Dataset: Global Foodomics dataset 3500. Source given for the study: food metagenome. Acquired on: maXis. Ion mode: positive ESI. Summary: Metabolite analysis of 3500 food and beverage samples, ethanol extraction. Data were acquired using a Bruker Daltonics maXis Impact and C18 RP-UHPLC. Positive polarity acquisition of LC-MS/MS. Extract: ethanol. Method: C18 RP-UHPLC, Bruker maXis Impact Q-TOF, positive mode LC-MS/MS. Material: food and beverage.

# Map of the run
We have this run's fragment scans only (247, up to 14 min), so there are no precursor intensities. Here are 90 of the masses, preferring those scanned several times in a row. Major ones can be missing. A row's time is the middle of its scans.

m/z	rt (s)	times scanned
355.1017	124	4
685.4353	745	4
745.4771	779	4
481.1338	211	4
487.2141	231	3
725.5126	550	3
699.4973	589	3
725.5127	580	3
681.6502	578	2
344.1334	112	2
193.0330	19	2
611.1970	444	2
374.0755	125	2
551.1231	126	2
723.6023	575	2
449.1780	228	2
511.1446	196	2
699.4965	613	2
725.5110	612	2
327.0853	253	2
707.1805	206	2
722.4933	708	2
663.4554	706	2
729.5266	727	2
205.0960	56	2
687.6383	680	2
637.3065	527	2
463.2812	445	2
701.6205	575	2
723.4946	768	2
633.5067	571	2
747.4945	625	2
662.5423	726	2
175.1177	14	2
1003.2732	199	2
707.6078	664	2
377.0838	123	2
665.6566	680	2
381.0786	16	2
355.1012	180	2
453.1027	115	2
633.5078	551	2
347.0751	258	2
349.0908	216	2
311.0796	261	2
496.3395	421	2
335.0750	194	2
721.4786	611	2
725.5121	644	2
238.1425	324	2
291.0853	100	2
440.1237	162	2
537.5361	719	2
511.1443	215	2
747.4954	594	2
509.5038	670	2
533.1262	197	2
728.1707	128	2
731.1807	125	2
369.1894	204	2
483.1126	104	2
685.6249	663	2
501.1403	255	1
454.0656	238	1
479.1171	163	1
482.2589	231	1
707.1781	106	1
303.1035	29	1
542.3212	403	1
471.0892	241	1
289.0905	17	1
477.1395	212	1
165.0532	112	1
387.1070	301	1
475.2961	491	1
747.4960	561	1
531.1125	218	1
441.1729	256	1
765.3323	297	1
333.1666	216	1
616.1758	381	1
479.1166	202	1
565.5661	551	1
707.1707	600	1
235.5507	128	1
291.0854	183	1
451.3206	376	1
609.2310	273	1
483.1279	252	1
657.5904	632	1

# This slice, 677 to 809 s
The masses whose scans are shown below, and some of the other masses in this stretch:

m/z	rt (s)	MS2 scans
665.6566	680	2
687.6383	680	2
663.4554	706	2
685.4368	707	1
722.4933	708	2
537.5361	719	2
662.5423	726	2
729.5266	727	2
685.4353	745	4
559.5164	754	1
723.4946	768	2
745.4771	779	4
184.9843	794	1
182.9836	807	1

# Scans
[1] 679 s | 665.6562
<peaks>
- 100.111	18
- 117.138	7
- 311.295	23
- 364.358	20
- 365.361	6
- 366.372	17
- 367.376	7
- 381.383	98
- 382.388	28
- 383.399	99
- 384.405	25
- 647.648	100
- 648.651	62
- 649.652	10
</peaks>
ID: Likely formula C42H84N2O3 ([M+H]+, ion C42H85N2O3+). Estimated probability 0.99. Likely class: Fatty Acyls.
Chance of each structure for C42H84N2O3 [M+H]+:
- CCCCCCCCCCCCCCCCCC(=O)NCCCCCCNC(=O)CCCCCCCCCCC(O)CCCCCC (in silico): 0.19
- none of these: 0.81
Fragment ions:
- 383.399 C24H51N2O+
- 381.383 C24H49N2O+
- 366.372 C24H48NO+
- 364.358 C24H46NO+
- 311.295 C20H39O2+
- 117.138 C6H17N2+
- 100.111 C6H14N+

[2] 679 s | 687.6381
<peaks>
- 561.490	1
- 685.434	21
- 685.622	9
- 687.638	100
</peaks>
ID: Appears at about the same time as scan 1, and the two masses fit one molecule, C42H84N2O3, as [M+H]+ there and [M+Na]+ here. That would make the ion C42H84N2NaO3+.

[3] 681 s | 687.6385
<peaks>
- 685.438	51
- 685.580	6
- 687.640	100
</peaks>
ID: Elutes with scan 1, and the two masses fit one molecule, C42H84N2O3, as [M+H]+ there and [M+Na]+ here. The ion is then C42H84N2NaO3+.

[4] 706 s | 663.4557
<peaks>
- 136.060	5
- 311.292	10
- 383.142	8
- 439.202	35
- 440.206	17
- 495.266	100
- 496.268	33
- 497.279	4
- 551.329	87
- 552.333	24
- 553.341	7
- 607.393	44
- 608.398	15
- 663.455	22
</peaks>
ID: Ion formula probably C42H64O4P+. This scan alone may not settle the call. Estimated probability 0.72.
Chance of each structure for C42H63O4P [M+H]+:
- Tris(2,4-di-tert-butylphenyl)phosphate, CC(C)(C)c1ccc(OP(=O)(Oc2ccc(C(C)(C)C)cc2C(C)(C)C)Oc2ccc(C(C)(C)C)cc2C(C)(C)C)c(C(C)(C)C)c1: 0.29
- tris(3,5-ditert-butylphenyl) phosphate, CC(C)(C)c1cc(OP(=O)(Oc2cc(C(C)(C)C)cc(C(C)(C)C)c2)Oc2cc(C(C)(C)C)cc(C(C)(C)C)c2)cc(C(C)(C)C)c1: 0.07
- tris(3,4-ditert-butylphenyl) phosphate, CC(C)(C)c1ccc(OP(=O)(Oc2ccc(C(C)(C)C)c(C(C)(C)C)c2)Oc2ccc(C(C)(C)C)c(C(C)(C)C)c2)cc1C(C)(C)C: 0.05
- tris(2,5-ditert-butylphenyl) phosphate, CC(C)(C)c1ccc(C(C)(C)C)c(OP(=O)(Oc2cc(C(C)(C)C)ccc2C(C)(C)C)Oc2cc(C(C)(C)C)ccc2C(C)(C)C)c1: 0.03
- none of these: 0.56
Fragment ions:
- 663.455 C42H64O4P+ precursor
- 607.393 C38H56O4P+ loss of C4H8
- 553.341 C34H50O4P+
- 551.329 C34H48O4P+
- 497.279 C30H42O4P+
- 495.266 C30H40O4P+
- 439.202 C26H32O4P+
- 383.142 C22H24O4P+

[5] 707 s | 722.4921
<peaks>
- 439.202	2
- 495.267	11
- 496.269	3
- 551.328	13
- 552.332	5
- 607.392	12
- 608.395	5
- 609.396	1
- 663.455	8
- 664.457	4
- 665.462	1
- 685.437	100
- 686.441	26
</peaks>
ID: Formula candidates: C37H73NO10P+, score 0.10.

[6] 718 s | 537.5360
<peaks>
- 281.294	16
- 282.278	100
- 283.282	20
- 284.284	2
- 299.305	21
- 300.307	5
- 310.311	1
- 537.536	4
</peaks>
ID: Tentatively N-[2-(hexadecanoylamino)ethyl]hexadecanamide, CCCCCCCCCCCCCCCC(=O)NCCNC(=O)CCCCCCCCCCCCCCC or a related isomer (C34H68N2O2, [M+H]+). Estimated probability 0.68. Likely class: Fatty Acyls.
Fragment ions:
- 537.536 C34H69N2O2+ precursor
- 299.305 C18H39N2O+
- 282.278 C18H36NO+
- 281.294 C18H37N2+

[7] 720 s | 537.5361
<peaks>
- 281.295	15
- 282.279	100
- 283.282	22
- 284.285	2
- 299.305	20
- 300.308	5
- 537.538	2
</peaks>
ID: Tentatively N-[2-(hexadecanoylamino)ethyl]hexadecanamide, CCCCCCCCCCCCCCCC(=O)NCCNC(=O)CCCCCCCCCCCCCCC or a related isomer (C34H68N2O2, [M+H]+). Estimated probability 0.68. Likely class: Fatty Acyls.
Fragment ions:
- 299.305 C18H39N2O+
- 282.279 C18H36NO+
- 281.295 C18H37N2+

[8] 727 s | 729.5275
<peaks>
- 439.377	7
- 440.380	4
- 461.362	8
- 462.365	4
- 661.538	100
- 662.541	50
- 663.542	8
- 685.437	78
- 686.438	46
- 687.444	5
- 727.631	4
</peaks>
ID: Ion formula probably C41H76O8P+. What was isolated is the M+2 isotope of that ion.

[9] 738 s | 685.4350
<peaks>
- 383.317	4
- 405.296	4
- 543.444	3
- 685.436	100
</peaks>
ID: Likely siloxane background ion. This scan alone may not settle the call. Estimated probability 0.93.

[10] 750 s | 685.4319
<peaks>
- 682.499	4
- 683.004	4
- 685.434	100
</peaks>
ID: Likely siloxane background ion. This scan alone may not settle the call. Estimated probability 0.93.

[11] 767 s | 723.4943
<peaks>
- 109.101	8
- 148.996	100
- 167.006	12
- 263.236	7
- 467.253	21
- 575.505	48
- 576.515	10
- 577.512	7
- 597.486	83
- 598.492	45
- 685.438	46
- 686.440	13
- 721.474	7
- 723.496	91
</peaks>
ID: Tentatively CCCCCC=CCC=CCCCCCCCC(=O)OCC(COP(=O)(O)OCC)OC(=O)CCCCCCCCCCCCCCC or a related isomer (C39H73O8P, [M+Na]+). Estimated probability 0.53. Likely class: Glycerophospholipids.
Fragment ions:
- 723.496 C39H73NaO8P+ precursor
- 575.505 C37H67O4+
- 263.236 C18H31O+
- 167.006 C2H9NaO5P+
- 148.996 C2H7NaO4P+
- 109.101 C8H13+

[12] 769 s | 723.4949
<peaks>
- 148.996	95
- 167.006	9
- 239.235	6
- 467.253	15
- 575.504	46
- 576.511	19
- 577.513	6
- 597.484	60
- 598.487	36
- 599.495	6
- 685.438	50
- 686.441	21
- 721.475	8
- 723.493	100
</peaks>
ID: Tentatively CCCCCC=CCC=CCCCCCCCC(=O)OCC(COP(=O)(O)OCC)OC(=O)CCCCCCCCCCCCCCC or a related isomer (C39H73O8P, [M+Na]+). Estimated probability 0.53. Likely class: Glycerophospholipids.
Fragment ions:
- 723.493 C39H73NaO8P+ precursor
- 575.504 C37H67O4+
- 239.235 C16H31O+
- 167.006 C2H9NaO5P+
- 148.996 C2H7NaO4P+

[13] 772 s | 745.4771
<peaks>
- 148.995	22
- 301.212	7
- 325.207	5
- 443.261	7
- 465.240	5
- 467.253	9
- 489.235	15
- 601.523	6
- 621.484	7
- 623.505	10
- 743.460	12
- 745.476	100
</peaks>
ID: Likely formula C41H71O8P ([M+Na]+, ion C41H71NaO8P+). Estimated probability 0.84. Likely class: Glycerophospholipids. This scan alone may not settle the call.
Fragment ions:
- 745.476 C41H71NaO8P+ precursor
- 621.484 C39H66NaO4+
- 489.235 C25H39NaO6P+
- 148.995 C2H7NaO4P+

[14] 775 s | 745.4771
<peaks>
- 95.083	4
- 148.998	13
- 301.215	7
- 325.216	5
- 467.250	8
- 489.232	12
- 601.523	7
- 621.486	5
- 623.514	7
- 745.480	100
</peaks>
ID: Likely formula C41H71O8P ([M+Na]+, ion C41H71NaO8P+). Estimated probability 0.85. Likely class: Glycerophospholipids. This scan alone may not settle the call.
Fragment ions:
- 745.480 C41H71NaO8P+ precursor
- 621.486 C39H66NaO4+
- 489.232 C25H39NaO6P+
- 325.216 C22H29O2+

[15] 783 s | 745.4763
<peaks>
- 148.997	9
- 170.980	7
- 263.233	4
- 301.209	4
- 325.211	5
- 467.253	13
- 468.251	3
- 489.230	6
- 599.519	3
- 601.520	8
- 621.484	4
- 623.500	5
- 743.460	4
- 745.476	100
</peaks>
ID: Likely formula C41H71O8P ([M+Na]+, ion C41H71NaO8P+). This scan alone may not settle the call. Estimated probability 0.83.
Fragment ions:
- 745.476 C41H71NaO8P+ precursor
- 623.500 C39H68NaO4+
- 621.484 C39H66NaO4+
- 601.520 C39H69O4+
- 489.230 C25H39NaO6P+
- 301.209 C18H30NaO2+
- 170.980 C4H5NaO4P+
- 148.997 C2H7NaO4P+

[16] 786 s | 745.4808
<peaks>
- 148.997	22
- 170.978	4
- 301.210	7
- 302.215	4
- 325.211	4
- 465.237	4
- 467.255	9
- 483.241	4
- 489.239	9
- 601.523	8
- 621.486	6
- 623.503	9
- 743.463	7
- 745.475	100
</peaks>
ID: Likely formula C41H71O8P ([M+Na]+, ion C41H71NaO8P+). Estimated probability 0.79. Likely class: Glycerophospholipids. This scan alone may not settle the call.
Fragment ions:
- 745.475 C41H71NaO8P+ precursor
- 621.486 C39H66NaO4+
- 483.241 C23H41NaO7P+
- 301.210 C18H30NaO2+

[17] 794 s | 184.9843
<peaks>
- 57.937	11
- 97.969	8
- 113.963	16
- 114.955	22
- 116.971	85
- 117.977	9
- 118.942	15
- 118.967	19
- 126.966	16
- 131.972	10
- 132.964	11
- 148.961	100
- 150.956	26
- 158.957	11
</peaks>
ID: Likely inorganic or metal-containing ion. Estimated probability 0.80.

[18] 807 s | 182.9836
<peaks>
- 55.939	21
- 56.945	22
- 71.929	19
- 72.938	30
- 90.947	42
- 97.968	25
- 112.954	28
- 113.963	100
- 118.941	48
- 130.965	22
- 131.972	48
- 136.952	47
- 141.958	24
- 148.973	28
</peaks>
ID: Likely inorganic or metal-containing ion. Estimated probability 0.80.

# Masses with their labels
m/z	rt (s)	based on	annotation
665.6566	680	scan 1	probably C42H84N2O3 [M+H]+
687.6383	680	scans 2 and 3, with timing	probably [M+Na]+ of the molecule that gives 665.6566 (C42H84N2O3)
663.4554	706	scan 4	tentatively C42H64O4P+
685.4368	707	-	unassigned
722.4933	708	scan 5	unassigned
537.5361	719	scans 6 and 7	tentatively N-[2-(hexadecanoylamino)ethyl]hexadecanamide or an isomer, C34H68N2O2 [M+H]+, usually a lab contaminant
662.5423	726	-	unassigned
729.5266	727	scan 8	perhaps an isotope peak of C41H76O8P+
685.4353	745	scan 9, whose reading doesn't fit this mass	unassigned
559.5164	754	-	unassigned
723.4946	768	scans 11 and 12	tentatively CCCCCC=CCC=CCCCCCCCC(=O)OCC(COP(=O)(O)OCC)OC(=O)CCCCCCCCCCCCCCC or an isomer, C39H73O8P [M+Na]+
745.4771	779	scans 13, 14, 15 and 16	probably C41H71O8P [M+Na]+
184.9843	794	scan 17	probably an inorganic or metal-containing ion
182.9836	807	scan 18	probably an inorganic or metal-containing ion

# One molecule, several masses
- At 680 s, 2 masses probably come from one molecule, C42H84N2O3: 665.6566 [M+H]+ and 687.6383 [M+Na]+.